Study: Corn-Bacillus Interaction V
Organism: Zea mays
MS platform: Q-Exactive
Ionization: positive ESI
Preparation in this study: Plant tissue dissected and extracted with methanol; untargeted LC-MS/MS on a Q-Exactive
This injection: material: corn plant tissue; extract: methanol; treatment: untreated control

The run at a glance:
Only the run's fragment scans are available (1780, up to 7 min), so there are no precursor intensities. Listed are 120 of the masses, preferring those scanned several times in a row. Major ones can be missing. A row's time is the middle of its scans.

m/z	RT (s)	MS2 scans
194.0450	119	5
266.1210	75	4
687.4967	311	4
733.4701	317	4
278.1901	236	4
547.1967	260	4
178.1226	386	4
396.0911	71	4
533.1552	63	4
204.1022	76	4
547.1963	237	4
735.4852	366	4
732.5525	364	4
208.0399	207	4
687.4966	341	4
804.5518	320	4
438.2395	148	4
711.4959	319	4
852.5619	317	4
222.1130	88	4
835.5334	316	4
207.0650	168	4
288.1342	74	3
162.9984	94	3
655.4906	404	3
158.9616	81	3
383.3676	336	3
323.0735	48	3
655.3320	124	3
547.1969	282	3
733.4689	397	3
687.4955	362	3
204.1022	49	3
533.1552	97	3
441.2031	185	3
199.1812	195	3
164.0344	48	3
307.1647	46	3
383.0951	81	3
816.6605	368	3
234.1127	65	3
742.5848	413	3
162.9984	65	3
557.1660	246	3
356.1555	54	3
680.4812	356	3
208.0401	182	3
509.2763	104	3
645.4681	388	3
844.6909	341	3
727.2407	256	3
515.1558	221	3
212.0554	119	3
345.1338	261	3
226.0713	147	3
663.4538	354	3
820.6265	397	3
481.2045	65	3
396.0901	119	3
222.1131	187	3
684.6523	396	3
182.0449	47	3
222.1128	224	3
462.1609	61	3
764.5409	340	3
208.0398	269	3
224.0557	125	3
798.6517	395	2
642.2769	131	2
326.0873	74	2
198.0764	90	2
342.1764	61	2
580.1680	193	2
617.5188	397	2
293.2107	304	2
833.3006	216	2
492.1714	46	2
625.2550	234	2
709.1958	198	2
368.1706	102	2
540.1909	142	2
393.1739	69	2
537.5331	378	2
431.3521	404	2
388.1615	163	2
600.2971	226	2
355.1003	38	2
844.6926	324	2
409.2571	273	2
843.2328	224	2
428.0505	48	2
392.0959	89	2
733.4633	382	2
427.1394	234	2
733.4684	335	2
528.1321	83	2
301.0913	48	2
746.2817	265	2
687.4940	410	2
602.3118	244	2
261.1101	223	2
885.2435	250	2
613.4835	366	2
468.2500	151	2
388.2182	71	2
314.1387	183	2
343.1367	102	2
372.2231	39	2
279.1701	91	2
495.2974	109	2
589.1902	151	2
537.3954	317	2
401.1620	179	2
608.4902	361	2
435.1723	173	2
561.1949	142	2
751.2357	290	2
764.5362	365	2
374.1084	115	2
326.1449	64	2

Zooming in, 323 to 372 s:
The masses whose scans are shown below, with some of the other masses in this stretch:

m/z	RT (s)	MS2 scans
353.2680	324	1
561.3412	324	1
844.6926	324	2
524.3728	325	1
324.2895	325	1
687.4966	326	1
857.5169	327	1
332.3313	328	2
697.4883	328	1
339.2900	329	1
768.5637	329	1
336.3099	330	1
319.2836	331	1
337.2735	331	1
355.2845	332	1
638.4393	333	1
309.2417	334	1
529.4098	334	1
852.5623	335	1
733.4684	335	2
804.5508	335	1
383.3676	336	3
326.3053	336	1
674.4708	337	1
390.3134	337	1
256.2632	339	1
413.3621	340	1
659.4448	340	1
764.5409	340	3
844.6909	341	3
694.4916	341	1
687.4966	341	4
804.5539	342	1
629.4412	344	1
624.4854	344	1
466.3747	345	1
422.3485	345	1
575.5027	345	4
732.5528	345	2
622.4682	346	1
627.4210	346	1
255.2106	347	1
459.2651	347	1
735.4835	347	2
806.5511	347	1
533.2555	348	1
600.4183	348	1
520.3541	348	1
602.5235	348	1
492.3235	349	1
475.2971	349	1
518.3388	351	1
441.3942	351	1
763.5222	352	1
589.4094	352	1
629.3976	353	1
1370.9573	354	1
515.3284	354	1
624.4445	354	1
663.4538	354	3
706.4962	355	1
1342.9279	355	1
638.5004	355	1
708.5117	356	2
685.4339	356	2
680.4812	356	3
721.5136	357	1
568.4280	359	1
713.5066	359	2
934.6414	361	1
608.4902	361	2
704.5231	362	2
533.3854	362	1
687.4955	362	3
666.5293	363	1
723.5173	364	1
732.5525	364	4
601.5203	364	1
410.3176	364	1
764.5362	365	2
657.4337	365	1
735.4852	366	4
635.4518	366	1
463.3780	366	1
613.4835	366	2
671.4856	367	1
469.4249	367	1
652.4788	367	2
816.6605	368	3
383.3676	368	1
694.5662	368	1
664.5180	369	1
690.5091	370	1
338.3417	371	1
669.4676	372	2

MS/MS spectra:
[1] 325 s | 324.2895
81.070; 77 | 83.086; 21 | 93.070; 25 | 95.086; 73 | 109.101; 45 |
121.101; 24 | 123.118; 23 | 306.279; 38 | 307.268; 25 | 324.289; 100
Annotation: Ion formula C20H38NO2+; adduct and structure open. Estimated probability 1.00.
Fragment ions: 81.070 C6H9+; 83.086 C6H11+; 93.070 C7H9+; 95.086 C7H11+; 109.101 C8H13+; 121.101 C9H13+; 306.279 C20H36NO+ (H2O lost); 324.289 C20H38NO2+ (precursor)

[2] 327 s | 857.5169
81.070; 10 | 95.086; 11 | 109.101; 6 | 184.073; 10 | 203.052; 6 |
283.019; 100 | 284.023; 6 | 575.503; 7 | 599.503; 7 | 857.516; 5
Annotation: Ion C43H79NaO13P+, likely [M+Na]+ of C43H79O13P; structure open. Estimated probability 0.94.
Fragment ions: 81.070 C6H9+; 95.086 C7H11+; 109.101 C8H13+; 203.052 C6H12NaO6+; 283.019 C6H13NaO9P+; 857.516 C43H79NaO13P+ (precursor)

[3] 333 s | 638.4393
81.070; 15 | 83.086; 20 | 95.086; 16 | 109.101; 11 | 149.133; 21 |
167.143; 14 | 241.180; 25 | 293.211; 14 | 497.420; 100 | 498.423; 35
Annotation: Ion formula C32H65NO9P+; adduct and structure open. Estimated probability 1.00. Likely class: Glycerophospholipids.
Fragment ions: 81.070 C6H9+; 83.086 C6H11+; 95.086 C7H11+; 109.101 C8H13+; 149.133 C11H17+; 167.143 C11H19O+; 241.180 C14H25O3+; 293.211 C18H29O3+; 497.420 C30H57O5+ (C2H8NO4P lost)

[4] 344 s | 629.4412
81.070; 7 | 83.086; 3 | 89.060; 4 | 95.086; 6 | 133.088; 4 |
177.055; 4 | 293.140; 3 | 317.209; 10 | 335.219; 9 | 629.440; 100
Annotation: Tentative composition C36H62NaO7+. This scan alone may not settle the call. Estimated probability 0.71.
Fragment ions: 81.070 C6H9+; 83.086 C6H11+; 95.086 C7H11+; 177.055 C10H9O3+; 317.209 C18H30NaO3+; 335.219 C18H32NaO4+; 629.440 C36H62NaO7+ (precursor)

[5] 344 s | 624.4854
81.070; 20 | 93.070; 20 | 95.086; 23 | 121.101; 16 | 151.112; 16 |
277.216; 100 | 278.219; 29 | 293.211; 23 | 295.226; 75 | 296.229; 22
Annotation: Tentative composition C36H66NO7+. Estimated probability 0.61.
Fragment ions: 81.070 C6H9+; 93.070 C7H9+; 95.086 C7H11+; 121.101 C9H13+; 151.112 C10H15O+; 277.216 C18H29O2+; 293.211 C18H29O3+; 295.226 C18H31O3+

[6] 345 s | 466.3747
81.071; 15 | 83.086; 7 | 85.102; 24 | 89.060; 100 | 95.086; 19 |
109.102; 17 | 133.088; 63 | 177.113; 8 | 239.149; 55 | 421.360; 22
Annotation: Ion C24H52NO7+, likely [M+NH4]+ of C24H48O7; structure open. This scan alone may not settle the call. Estimated probability 0.89.
Fragment ions: 81.071 C6H9+; 83.086 C6H11+; 85.102 C6H13+; 95.086 C7H11+; 109.102 C8H13+; 239.149 C10H23O6+

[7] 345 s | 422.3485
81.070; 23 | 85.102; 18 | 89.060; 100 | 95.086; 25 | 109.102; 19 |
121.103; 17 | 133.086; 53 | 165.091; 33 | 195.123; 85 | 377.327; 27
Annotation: Ion C22H48NO6+, likely [M+NH4]+ of C22H44O6; structure open. This scan alone may not settle the call. Estimated probability 0.74.
Fragment ions: 81.070 C6H9+; 85.102 C6H13+; 95.086 C7H11+; 165.091 C10H13O2+; 195.123 C8H19O5+; 377.327 C21H45O5+ (CH3NO lost)
Possible structures for C22H44O6 [M+NH4]+ (probability): 2-[2-[2-(2-hydroxyethoxy)ethoxy]ethoxy]ethyl tetradecanoate, CCCCCCCCCCCCCC(=O)OCCOCCOCCOCCO: 0.28; none of these: 0.72

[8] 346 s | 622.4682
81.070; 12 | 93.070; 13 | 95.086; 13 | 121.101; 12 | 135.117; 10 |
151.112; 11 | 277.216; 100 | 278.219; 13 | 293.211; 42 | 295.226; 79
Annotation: Ion C36H64NO7+, likely [M+NH4]+ of C36H60O7; structure open. Estimated probability 0.77.
Fragment ions: 81.070 C6H9+; 93.070 C7H9+; 95.086 C7H11+; 121.101 C9H13+; 135.117 C10H15+; 151.112 C10H15O+; 277.216 C18H29O2+; 293.211 C18H29O3+; 295.226 C18H31O3+

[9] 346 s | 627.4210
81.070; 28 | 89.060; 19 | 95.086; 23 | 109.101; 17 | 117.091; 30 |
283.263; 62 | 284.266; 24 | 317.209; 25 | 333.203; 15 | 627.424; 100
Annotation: Tentative composition C36H60NaO7+. Another ion of the same compound would help confirm this. Estimated probability 0.73.
Fragment ions: 81.070 C6H9+; 95.086 C7H11+; 109.101 C8H13+; 117.091 C6H13O2+; 283.263 C18H35O2+; 317.209 C18H30NaO3+; 333.203 C18H30NaO4+; 627.424 C36H60NaO7+ (precursor)

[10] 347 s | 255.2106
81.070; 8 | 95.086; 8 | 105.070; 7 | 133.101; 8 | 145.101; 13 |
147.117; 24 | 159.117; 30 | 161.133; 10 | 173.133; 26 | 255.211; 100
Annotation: Ion formula C19H27+; adduct and structure open. Estimated probability 1.00. Likely class: Steroids and steroid derivatives.
Fragment ions: 81.070 C6H9+ (C13H18 lost); 95.086 C7H11+ (C12H16 lost); 105.070 C8H9+ (C11H18 lost); 133.101 C10H13+ (C9H14 lost); 145.101 C11H13+ (C8H14 lost); 147.117 C11H15+ (C8H12 lost); 159.117 C12H15+ (C7H12 lost); 161.133 C12H17+ (C7H10 lost); 173.133 C13H17+ (C6H10 lost); 255.211 C19H27+ (precursor)
Possible structures for C19H30O2 [M+H-2H2O]+ (probability): CC12C=CCC1C1C(O)CC3CC(O)CCC3(C)C1CC2: 0.10; none of these: 0.90

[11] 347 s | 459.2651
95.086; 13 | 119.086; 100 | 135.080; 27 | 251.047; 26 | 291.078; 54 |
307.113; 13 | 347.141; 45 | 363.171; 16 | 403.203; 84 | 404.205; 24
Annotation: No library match. Formula: undetermined. Mass differences fit C4H8 to 403.203. Fragments with one fitting formula: 135.080 C9H11O+, 119.086 C9H11+.

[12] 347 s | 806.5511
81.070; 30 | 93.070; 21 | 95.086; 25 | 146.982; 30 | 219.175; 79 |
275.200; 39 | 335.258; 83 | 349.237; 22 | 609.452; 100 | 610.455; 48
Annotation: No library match. Formula: undetermined. Fragments with one fitting formula: 95.086 C7H11+, 93.070 C7H9+, 81.070 C6H9+.

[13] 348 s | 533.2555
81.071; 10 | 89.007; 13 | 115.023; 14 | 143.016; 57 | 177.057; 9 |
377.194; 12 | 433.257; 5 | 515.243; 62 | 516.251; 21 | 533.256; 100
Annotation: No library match. Formula: undetermined. Mass differences fit H2O to 515.243.

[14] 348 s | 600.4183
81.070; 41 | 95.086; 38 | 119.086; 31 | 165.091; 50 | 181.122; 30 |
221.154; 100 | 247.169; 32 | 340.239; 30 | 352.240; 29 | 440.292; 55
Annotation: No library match. Ranked ion formulas (unconfirmed): C36H59NO4P+, score 0.17. Fragments with one fitting formula: 119.086 C9H11+, 95.086 C7H11+, 81.070 C6H9+.

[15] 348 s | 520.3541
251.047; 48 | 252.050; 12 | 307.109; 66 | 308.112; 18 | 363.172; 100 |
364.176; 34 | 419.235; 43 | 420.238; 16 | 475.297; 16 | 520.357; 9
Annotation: [M+NH4]+ of C30H47O4P; best candidate, uncertain: bis(2,4-ditert-butylphenyl) ethyl phosphate, CCOP(=O)(Oc1ccc(C(C)(C)C)cc1C(C)(C)C)Oc1ccc(C(C)(C)C)cc1C(C)(C)C. Estimated probability 0.66.
Fragment ions: 251.047 C12H12O4P+; 307.109 C16H20O4P+; 363.172 C20H28O4P+ (C10H23N lost); 419.235 C24H36O4P+ (C6H15N lost); 475.297 C28H44O4P+ (C2H7N lost); 520.357 C30H51NO4P+ (precursor)
Possible structures for C30H47O4P [M+NH4]+ (probability): bis(2,4-ditert-butylphenyl) ethyl phosphate, CCOP(=O)(Oc1ccc(C(C)(C)C)cc1C(C)(C)C)Oc1ccc(C(C)(C)C)cc1C(C)(C)C: 0.66; none of these: 0.34

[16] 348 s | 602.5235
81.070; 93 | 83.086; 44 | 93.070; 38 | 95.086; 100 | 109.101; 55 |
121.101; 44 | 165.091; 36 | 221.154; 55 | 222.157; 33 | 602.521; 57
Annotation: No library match. Formula: undetermined. Fragments with one fitting formula: 121.101 C9H13+, 109.101 C8H13+, 95.086 C7H11+, 93.070 C7H9+, 83.086 C6H11+, 81.070 C6H9+.

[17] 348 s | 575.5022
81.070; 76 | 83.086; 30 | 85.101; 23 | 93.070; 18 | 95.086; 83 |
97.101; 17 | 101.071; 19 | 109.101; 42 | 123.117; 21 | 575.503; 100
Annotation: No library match. Ranked ion formulas (unconfirmed): C37H67O4+, score 0.66. Under C37H67O4+: assigned product ions: 123.117 C9H15+, 109.101 C8H13+, 97.101 C7H13+, 95.086 C7H11+, 93.070 C7H9+, 85.101 C6H13+, 83.086 C6H11+, 81.070 C6H9+.

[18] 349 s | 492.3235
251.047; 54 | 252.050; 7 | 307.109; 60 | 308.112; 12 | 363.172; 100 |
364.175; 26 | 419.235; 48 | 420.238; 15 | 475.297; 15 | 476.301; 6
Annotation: [M+NH4]+ of C28H43O4P; best candidate, uncertain: bis(2,4-ditert-butylphenyl) hydrogen phosphate, CC(C)(C)c1ccc(OP(=O)(O)Oc2ccc(C(C)(C)C)cc2C(C)(C)C)c(C(C)(C)C)c1. Estimated probability 0.64. Likely class: Organic phosphoric acids and derivatives.
Fragment ions: 251.047 C12H12O4P+; 307.109 C16H20O4P+ (C12H27N lost); 363.172 C20H28O4P+ (C8H19N lost); 419.235 C24H36O4P+ (C4H11N lost); 475.297 C28H44O4P+ (NH3 lost)
Possible structures for C28H43O4P [M+NH4]+ (probability): bis(2,4-ditert-butylphenyl) hydrogen phosphate, CC(C)(C)c1ccc(OP(=O)(O)Oc2ccc(C(C)(C)C)cc2C(C)(C)C)c(C(C)(C)C)c1: 0.64; bis(2,6-ditert-butylphenyl) hydrogen phosphate, CC(C)(C)c1cccc(C(C)(C)C)c1OP(=O)(O)Oc1c(C(C)(C)C)cccc1C(C)(C)C: 0.04; bis(3,5-ditert-butylphenyl) hydrogen phosphate, CC(C)(C)c1cc(OP(=O)(O)Oc2cc(C(C)(C)C)cc(C(C)(C)C)c2)cc(C(C)(C)C)c1: 0.03; none of these: 0.29

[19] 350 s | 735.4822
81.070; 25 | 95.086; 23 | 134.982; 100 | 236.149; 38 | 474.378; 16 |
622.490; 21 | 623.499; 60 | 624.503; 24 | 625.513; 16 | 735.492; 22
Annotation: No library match. Formula: undetermined. Fragments with one fitting formula: 95.086 C7H11+, 81.070 C6H9+.

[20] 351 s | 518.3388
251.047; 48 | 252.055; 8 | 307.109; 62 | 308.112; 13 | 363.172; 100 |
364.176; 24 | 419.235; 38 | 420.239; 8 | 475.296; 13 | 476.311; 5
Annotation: Tentative composition C30H49NO4P+. Estimated probability 0.70.
Fragment ions: 251.047 C12H12O4P+; 307.109 C16H20O4P+; 363.172 C20H28O4P+ (C10H21N lost); 419.235 C24H36O4P+ (C6H13N lost); 475.296 C28H44O4P+ (C2H5N lost)

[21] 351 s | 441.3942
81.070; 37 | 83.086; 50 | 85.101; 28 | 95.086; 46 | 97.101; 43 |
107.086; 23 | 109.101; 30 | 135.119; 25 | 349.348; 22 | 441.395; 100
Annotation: A weak lead: MG 24:1, C27H52O4, [M+H]+. Estimated probability 0.58.
Fragment ions: 81.070 C6H9+; 83.086 C6H11+; 85.101 C6H13+; 95.086 C7H11+; 97.101 C7H13+; 107.086 C8H11+; 109.101 C8H13+; 349.348 C24H45O+ (C3H8O3 lost); 441.395 C27H53O4+ (precursor)

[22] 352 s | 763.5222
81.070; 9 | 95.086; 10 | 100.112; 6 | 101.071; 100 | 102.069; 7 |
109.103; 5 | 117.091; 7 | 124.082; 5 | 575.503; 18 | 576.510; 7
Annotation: Tentative composition C42H77NaO8P+. Another ion of the same compound would help confirm this. Much of the strong signal is not assigned to this ion.

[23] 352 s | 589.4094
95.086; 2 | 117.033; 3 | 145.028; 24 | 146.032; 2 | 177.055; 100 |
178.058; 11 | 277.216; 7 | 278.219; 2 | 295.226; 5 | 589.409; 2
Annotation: Tentative composition C35H57O7+. Estimated probability 0.80.
Fragment ions: 145.028 C9H5O2+; 177.055 C10H9O3+; 277.216 C18H29O2+; 295.226 C18H31O3+; 589.409 C35H57O7+ (precursor)

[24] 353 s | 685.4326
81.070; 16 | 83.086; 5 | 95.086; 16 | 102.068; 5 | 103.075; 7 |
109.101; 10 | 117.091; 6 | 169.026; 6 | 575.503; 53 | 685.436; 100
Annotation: Tentative composition C42H63NaO4P+. Another ion of the same compound would help confirm this.

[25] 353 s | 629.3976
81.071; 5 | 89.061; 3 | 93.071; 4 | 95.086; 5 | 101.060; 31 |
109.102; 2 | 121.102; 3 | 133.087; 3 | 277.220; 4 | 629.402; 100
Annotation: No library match. Formula: undetermined. Fragments with one fitting formula: 109.102 C8H13+, 101.060 C5H9O2+, 95.086 C7H11+, 93.071 C7H9+.

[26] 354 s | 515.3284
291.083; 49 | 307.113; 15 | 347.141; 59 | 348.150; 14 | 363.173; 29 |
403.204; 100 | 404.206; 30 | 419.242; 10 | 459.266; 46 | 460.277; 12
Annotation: Ion C31H48O4P+, likely [M+H]+ of C31H47O4P; structure open. Estimated probability 0.87.
Fragment ions: 347.141 C19H24O4P+ (C12H24 lost); 348.150 C19H25O4P+•; 363.173 C20H28O4P+ (C11H20 lost); 403.204 C23H32O4P+ (C8H16 lost); 459.266 C27H40O4P+ (C4H8 lost)
Possible structures for C31H47O4P [M+H]+ (probability): CC(=O)CP(=O)(Oc1ccc(C(C)(C)C)cc1C(C)(C)C)Oc1ccc(C(C)(C)C)cc1C(C)(C)C (in silico): 0.06; CC(C)(C)c1cc2c(c(C(C)(C)C)c1)OP(=O)(O)Oc1c(cc(C(C)(C)C)cc1C(C)(C)C)CCC2: 0.06; none of these: 0.88

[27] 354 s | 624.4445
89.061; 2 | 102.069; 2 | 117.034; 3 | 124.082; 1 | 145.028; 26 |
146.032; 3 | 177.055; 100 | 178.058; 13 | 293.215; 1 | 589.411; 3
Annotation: Ion C35H62NO8+, likely [M+NH4]+ of C35H58O8; structure open. Estimated probability 0.96. Likely class: Cinnamic acids and derivatives.
Fragment ions: 145.028 C9H5O2+; 177.055 C10H9O3+
Possible structures for C35H58O8 [M+NH4]+ (probability): COc1cc(C=CC(=O)OCC(O)COC(=O)CCCCCCCCCCCCCCCCCCCCCO)ccc1O (in silico): 0.11; COc1cc(C=CC(=O)OCCCCCCCCCCCCCCCCCCCCCC(=O)OCC(O)CO)ccc1O (in silico): 0.05; none of these: 0.84

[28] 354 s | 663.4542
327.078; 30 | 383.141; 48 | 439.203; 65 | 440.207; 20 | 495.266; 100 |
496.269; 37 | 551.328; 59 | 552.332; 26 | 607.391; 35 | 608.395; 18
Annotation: C42H63O4P, seen as [M+H]+. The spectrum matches Tris(2,4-di-tert-butylphenyl)phosphate, CC(C)(C)c1ccc(OP(=O)(Oc2ccc(C(C)(C)C)cc2C(C)(C)C)Oc2ccc(C(C)(C)C)cc2C(C)(C)C)c(C(C)(C)C)c1 (MSI level 2). Stereochemistry is not determined. (Organic acids and derivatives / Organic phosphoric acids and derivatives).
Fragment ions: 327.078 C18H16O4P+; 383.141 C22H24O4P+; 439.203 C26H32O4P+; 495.266 C30H40O4P+ (C12H24 lost); 551.328 C34H48O4P+ (C8H16 lost); 607.391 C38H56O4P+ (C4H8 lost)

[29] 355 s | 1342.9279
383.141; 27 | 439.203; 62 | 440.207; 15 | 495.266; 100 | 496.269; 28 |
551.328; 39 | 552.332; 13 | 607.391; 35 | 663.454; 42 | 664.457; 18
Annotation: Comes out with scan 28, and together they fit one molecule, C42H63O4P, as [M+H]+ there and [2M+NH4]+ here. That would make the ion C84H130NO8P2+.

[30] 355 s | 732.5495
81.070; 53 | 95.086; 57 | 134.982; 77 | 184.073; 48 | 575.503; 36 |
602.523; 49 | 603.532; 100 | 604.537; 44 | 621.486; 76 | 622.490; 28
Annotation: Ion C40H79NO8P+, likely [M+H]+ of C40H78NO8P; structure open. Estimated probability 0.74.
Fragment ions: 81.070 C6H9+; 95.086 C7H11+; 184.073 C5H15NO4P+; 575.503 C37H67O4+; 603.532 C39H71O4+; 621.486 C34H70O7P+ (C6H9NO lost)
Possible structures for C40H75O8P [M+NH4]+ (probability): CCCCCC=CCC=CCCCCCCCC(=O)OC(COC(=O)CCCCCCCCCCCCCCC)COP(=O)(O)OCCC: 0.10; CCCCCC=CCC=CCCCCCCCCCC(=O)OC(COC(=O)CCCCCCCCCCCCCCC)COP(=O)(O)OC: 0.04; CCCCCCCCC=CCCCCCCCC(=O)OCC(COP(=O)(O)OC)OC(=O)CCCCCCCC=CCCCCCCCC: 0.04; none of these: 0.82

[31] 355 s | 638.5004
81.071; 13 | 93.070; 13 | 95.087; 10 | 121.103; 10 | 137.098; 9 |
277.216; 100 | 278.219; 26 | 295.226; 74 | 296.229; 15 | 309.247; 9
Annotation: Ion C37H68NO7+, likely [M+NH4]+ of C37H64O7; structure open. This scan alone may not settle the call. Estimated probability 0.71.
Fragment ions: 81.071 C6H9+; 93.070 C7H9+; 277.216 C18H29O2+; 295.226 C18H31O3+

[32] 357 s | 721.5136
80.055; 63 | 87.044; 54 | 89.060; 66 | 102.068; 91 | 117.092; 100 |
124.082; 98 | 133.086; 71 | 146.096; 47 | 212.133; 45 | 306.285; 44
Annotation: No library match. Formula: undetermined. Fragments with one fitting formula: 133.086 C6H13O3+, 89.060 C4H9O2+, 87.044 C4H7O2+.

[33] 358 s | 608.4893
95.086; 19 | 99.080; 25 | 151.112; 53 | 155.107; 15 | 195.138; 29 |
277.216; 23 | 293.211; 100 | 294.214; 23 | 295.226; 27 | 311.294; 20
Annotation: Ion C36H66NO6+, likely [M+NH4]+ of C36H62O6; structure open. Estimated probability 0.75.
Fragment ions: 95.086 C7H11+; 99.080 C6H11O+; 151.112 C10H15O+; 155.107 C9H15O2+; 195.138 C12H19O2+; 277.216 C18H29O2+; 293.211 C18H29O3+; 295.226 C18H31O3+; 311.294 C20H39O2+

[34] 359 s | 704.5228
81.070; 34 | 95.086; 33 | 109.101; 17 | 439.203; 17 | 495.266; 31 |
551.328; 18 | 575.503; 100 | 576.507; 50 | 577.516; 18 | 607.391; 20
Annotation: Ion C38H75NO8P+, likely [M+NH4]+ of C38H71O8P; structure open. Estimated probability 0.94. Likely class: Glycerophospholipids.
Fragment ions: 81.070 C6H9+; 95.086 C7H11+; 109.101 C8H13+; 575.503 C37H67O4+

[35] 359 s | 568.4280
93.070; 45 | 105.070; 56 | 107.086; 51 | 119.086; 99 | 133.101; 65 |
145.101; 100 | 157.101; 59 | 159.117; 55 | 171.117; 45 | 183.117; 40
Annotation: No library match. Ranked ion formulas (unconfirmed): C36H59NO2P+, score 0.14. Fragments with one fitting formula: 171.117 C13H15+, 159.117 C12H15+, 157.101 C12H13+, 145.101 C11H13+, 133.101 C10H13+, 119.086 C9H11+, 107.086 C8H11+, 105.070 C8H9+, 93.070 C7H9+.

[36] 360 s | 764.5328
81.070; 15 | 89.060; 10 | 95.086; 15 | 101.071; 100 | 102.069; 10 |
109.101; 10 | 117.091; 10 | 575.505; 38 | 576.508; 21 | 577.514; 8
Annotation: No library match. Formula: undetermined. Fragments with one fitting formula: 117.091 C6H13O2+, 109.101 C8H13+, 101.071 C4H9N2O+, 95.086 C7H11+, 89.060 C4H9O2+, 81.070 C6H9+.

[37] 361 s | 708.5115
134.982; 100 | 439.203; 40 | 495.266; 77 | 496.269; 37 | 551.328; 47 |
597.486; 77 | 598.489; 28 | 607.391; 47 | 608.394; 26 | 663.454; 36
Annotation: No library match. Formula: undetermined. Mass differences fit C2H7N to 663.454.

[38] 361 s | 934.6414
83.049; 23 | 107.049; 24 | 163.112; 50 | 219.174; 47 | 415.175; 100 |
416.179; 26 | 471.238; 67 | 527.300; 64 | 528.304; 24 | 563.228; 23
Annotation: [M+NH4]+ of C56H84O10, probably CC(C)(C)c1cc(CCC(=O)OCC(CO)(COC(=O)CCc2cc(C(C)(C)C)c(O)c(C(C)(C)C)c2)COC(=O)CCc2cc(C(C)(C)C)c(O)c(C(C)(C)C)c2)cc(C(C)(C)C)c1O. Estimated probability 0.75.
Fragment ions: 83.049 C5H7O+; 107.049 C7H7O+ hydroxybenzyl; 163.112 C11H15O+; 219.174 C15H23O+; 415.175 C23H27O7+; 471.238 C27H35O7+; 527.300 C31H43O7+
Possible structures for C56H84O10 [M+NH4]+ (probability): CC(C)(C)c1cc(CCC(=O)OCC(CO)(COC(=O)CCc2cc(C(C)(C)C)c(O)c(C(C)(C)C)c2)COC(=O)CCc2cc(C(C)(C)C)c(O)c(C(C)(C)C)c2)cc(C(C)(C)C)c1O: 0.75; none of these: 0.25

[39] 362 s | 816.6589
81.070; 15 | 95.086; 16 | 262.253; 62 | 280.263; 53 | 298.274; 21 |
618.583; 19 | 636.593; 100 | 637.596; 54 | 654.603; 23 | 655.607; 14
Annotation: A weak lead: HexCer 40:1;O4, C46H89NO10, [M+H]+. Estimated probability 0.66.
Fragment ions: 81.070 C6H9+; 95.086 C7H11+; 262.253 C18H32N+; 280.263 C18H34NO+; 298.274 C18H36NO2+; 618.583 C40H76NO3+ (C6H14O7 lost); 636.593 C40H78NO4+ (C6H12O6 lost); 654.603 C40H80NO5+ (C6H10O5 lost)

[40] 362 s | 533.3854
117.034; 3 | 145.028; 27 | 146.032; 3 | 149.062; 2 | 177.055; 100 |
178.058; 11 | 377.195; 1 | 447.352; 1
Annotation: [M+H]+ of C32H52O6; probably COc1cc(C=CC(=O)OCCCCCCCCCCCCCCCCCCCCCC(=O)O)ccc1O or a near isomer. Estimated probability 0.71.
Fragment ions: 145.028 C9H5O2+; 177.055 C10H9O3+

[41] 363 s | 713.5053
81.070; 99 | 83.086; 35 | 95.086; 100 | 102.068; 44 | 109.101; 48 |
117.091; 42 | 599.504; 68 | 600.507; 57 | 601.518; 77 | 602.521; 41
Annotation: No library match. Formula: undetermined. Fragments with one fitting formula: 117.091 C6H13O2+, 109.101 C8H13+, 95.086 C7H11+, 83.086 C6H11+, 81.070 C6H9+.

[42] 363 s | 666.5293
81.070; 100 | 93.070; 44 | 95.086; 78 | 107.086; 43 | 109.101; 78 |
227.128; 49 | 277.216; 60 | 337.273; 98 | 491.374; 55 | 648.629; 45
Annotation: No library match. Ranked ion formulas (unconfirmed): C39H72NO7+, score 0.73. Under C39H72NO7+: peaks explained: 491.374 C30H51O5+, 337.273 C21H37O3+, 277.216 C18H29O2+, 227.128 C12H19O4+, 109.101 C8H13+, 107.086 C8H11+, 95.086 C7H11+, 93.070 C7H9+, 81.070 C6H9+.

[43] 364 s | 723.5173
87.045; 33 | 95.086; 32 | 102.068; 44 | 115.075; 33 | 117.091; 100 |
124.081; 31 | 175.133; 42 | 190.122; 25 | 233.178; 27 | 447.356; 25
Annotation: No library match. Formula: undetermined. Fragments with one fitting formula: 117.091 C6H13O2+, 115.075 C6H11O2+, 95.086 C7H11+.

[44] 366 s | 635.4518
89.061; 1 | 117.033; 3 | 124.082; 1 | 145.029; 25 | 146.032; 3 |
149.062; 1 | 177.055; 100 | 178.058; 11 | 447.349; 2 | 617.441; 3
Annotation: [M+H]+ of C37H62O8; a weak lead is COc1cc(C=CC(=O)OCCCCCCCCCCCCCCCCCCCCCCCC(=O)OCC(O)CO)ccc1O or something close to it. Estimated probability 0.52.
Fragment ions: 145.029 C9H5O2+; 177.055 C10H9O3+
Possible structures for C37H62O8 [M+H]+ (probability): COc1cc(C=CC(=O)OCCCCCCCCCCCCCCCCCCCCCCCC(=O)OCC(O)CO)ccc1O: 0.24; COc1cc(C=CC(=O)OCC(O)COC(=O)CCCCCCCCCCCCCCCCCCCCCCCO)ccc1O (in silico): 0.03; none of these: 0.73

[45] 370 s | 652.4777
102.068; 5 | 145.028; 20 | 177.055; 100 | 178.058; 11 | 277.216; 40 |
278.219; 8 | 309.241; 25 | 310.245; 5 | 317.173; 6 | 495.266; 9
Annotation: Appears at about the same time as scan 44, and together they fit one molecule, C37H62O8, as [M+H]+ there and [M+NH4]+ here. [M+NH4]+ of C37H62O8; a weak lead is COc1cc(C=CC(=O)OCCCCCCCCCCCCCCCCCCCCCCCC(=O)OCC(O)CO)ccc1O or something close to it. Estimated probability 0.59.
Fragment ions: 145.028 C9H5O2+; 177.055 C10H9O3+; 277.216 C18H29O2+; 309.241 C19H33O3+

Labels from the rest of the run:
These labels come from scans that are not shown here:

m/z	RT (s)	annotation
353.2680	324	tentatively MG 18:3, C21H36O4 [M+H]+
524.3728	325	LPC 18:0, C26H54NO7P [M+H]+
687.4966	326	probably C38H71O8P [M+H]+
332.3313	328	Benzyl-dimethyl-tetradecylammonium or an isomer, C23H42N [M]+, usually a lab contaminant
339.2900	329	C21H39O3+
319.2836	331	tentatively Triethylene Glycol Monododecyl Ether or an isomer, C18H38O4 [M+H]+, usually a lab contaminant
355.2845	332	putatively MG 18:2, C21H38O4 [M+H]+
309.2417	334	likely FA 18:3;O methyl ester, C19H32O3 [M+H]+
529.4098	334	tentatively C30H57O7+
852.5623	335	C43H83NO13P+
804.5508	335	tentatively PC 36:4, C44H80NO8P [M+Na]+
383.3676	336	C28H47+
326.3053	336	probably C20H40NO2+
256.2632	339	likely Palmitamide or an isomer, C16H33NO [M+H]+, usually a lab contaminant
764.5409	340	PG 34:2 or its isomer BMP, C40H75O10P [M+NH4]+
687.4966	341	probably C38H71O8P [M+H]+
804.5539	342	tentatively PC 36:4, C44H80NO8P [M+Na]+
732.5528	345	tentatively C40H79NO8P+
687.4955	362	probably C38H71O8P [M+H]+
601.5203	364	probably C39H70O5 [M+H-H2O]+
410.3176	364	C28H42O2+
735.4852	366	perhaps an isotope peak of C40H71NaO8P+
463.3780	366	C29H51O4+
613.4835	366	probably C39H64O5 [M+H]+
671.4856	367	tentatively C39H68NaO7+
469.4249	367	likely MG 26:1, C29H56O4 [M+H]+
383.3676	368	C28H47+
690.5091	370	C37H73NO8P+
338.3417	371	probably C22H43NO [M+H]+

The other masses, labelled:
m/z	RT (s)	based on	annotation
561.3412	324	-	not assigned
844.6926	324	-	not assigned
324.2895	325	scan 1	C20H38NO2+
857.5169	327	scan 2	probably C43H79O13P [M+Na]+
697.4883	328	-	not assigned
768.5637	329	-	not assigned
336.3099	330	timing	probably [M+NH4]+ of the molecule that gives 319.2836 (tentatively Triethylene Glycol Monododecyl Ether or an isomer), usually a lab contaminant
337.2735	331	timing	probably [M+H-H2O]+ of the molecule that gives 355.2845 (putatively MG 18:2)
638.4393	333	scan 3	C32H65NO9P+
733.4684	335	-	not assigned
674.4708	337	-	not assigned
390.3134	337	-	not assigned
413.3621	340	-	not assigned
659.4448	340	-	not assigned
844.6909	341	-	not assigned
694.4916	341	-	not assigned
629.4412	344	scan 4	tentatively C36H62NaO7+
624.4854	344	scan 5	tentatively C36H66NO7+
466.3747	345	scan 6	probably C24H48O7 [M+NH4]+
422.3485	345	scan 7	probably C22H44O6 [M+NH4]+
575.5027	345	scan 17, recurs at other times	not assigned (perhaps background, or a peak's tail)
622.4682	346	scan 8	probably C36H60O7 [M+NH4]+
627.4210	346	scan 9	tentatively C36H60NaO7+
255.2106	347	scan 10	C19H27+
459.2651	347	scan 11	not assigned
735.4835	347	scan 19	not assigned
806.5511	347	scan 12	not assigned
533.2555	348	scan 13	not assigned
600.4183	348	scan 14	not assigned
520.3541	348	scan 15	tentatively bis(2,4-ditert-butylphenyl) ethyl phosphate, C30H47O4P [M+NH4]+, usually a lab contaminant
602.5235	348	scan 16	not assigned
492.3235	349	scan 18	tentatively bis(2,4-ditert-butylphenyl) hydrogen phosphate, C28H43O4P [M+NH4]+, usually a lab contaminant
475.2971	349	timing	probably [M+H]+ of the molecule that gives 492.3235 (C28H43O4P), usually a lab contaminant
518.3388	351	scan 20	tentatively C30H49NO4P+
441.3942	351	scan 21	tentatively MG 24:1, C27H52O4 [M+H]+
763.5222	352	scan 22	tentatively C42H77NaO8P+ (the spectrum may be mixed)
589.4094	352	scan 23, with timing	probably [M+H-H2O]+ of the molecule that gives 624.4445 (C35H58O8)
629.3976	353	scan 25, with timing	probably [M+Na]+ of the molecule that gives 624.4445 (C35H58O8)
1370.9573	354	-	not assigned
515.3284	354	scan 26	probably C31H47O4P [M+H]+
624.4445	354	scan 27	probably C35H58O8 [M+NH4]+
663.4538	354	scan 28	putatively Tris(2,4-di-tert-butylphenyl)phosphate, C42H63O4P [M+H]+, usually a lab contaminant
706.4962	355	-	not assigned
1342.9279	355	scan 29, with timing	probably [2M+NH4]+ of the molecule that gives 663.4538 (putatively Tris(2,4-di-tert-butylphenyl)phosphate), usually a lab contaminant
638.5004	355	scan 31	probably C37H64O7 [M+NH4]+
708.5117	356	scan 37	not assigned
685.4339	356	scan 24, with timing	probably [M+Na]+ of the molecule that gives 663.4538 (putatively Tris(2,4-di-tert-butylphenyl)phosphate), usually a lab contaminant
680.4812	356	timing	probably [M+NH4]+ of the molecule that gives 663.4538 (putatively Tris(2,4-di-tert-butylphenyl)phosphate), usually a lab contaminant
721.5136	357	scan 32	not assigned
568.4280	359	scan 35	not assigned
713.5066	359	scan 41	not assigned
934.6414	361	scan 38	likely CC(C)(C)c1cc(CCC(=O)OCC(CO)(COC(=O)CCc2cc(C(C)(C)C)c(O)c(C(C)(C)C)c2)COC(=O)CCc2cc(C(C)(C)C)c(O)c(C(C)(C)C)c2)cc(C(C)(C)C)c1O, C56H84O10 [M+NH4]+, usually a lab contaminant
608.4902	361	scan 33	probably C36H62O6 [M+NH4]+
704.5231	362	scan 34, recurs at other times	probably C38H71O8P [M+NH4]+ (perhaps background, or a peak's tail)
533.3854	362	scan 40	likely COc1cc(C=CC(=O)OCCCCCCCCCCCCCCCCCCCCCC(=O)O)ccc1O or an isomer, C32H52O6 [M+H]+
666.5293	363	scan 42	not assigned
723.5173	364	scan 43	not assigned
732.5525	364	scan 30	probably C40H78NO8P [M+H]+
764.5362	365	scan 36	not assigned
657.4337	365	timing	probably [M+Na]+ of the molecule that gives 635.4518 (C37H62O8)
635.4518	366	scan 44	tentatively COc1cc(C=CC(=O)OCCCCCCCCCCCCCCCCCCCCCCCC(=O)OCC(O)CO)ccc1O or an isomer, C37H62O8 [M+H]+
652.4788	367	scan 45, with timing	probably [M+NH4]+ of the molecule that gives 635.4518 (C37H62O8)
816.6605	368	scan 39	tentatively HexCer 40:1;O4, C46H89NO10 [M+H]+
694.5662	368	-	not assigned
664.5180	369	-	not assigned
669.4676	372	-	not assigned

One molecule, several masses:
- At 331 s, 2 masses probably come from one molecule, tentatively Triethylene Glycol Monododecyl Ether or an isomer (C18H38O4), usually a lab contaminant: 319.2836 [M+H]+ and 336.3099 [M+NH4]+.
- At 332 s, 2 masses probably come from one molecule, putatively MG 18:2 (C21H38O4): 355.2845 [M+H]+ and 337.2735 [M+H-H2O]+.
- At 349 s, 2 masses probably come from one molecule, tentatively bis(2,4-ditert-butylphenyl) hydrogen phosphate (C28H43O4P), usually a lab contaminant: 492.3235 [M+NH4]+ and 475.2971 [M+H]+.
- At 354 s, 3 masses probably come from one molecule, C35H58O8: 624.4445 [M+NH4]+, 629.3976 [M+Na]+ and 589.4094 [M+H-H2O]+.
- At 354 s, 4 masses probably come from one molecule, putatively Tris(2,4-di-tert-butylphenyl)phosphate (C42H63O4P), usually a lab contaminant: 663.4538 [M+H]+, 685.4339 [M+Na]+, 680.4812 [M+NH4]+ and 1342.9279 [2M+NH4]+.
- At 366 s, 3 masses probably come from one molecule, tentatively COc1cc(C=CC(=O)OCCCCCCCCCCCCCCCCCCCCCCCC(=O)OCC(O)CO)ccc1O or an isomer (C37H62O8): 635.4518 [M+H]+, 657.4337 [M+Na]+ and 652.4788 [M+NH4]+.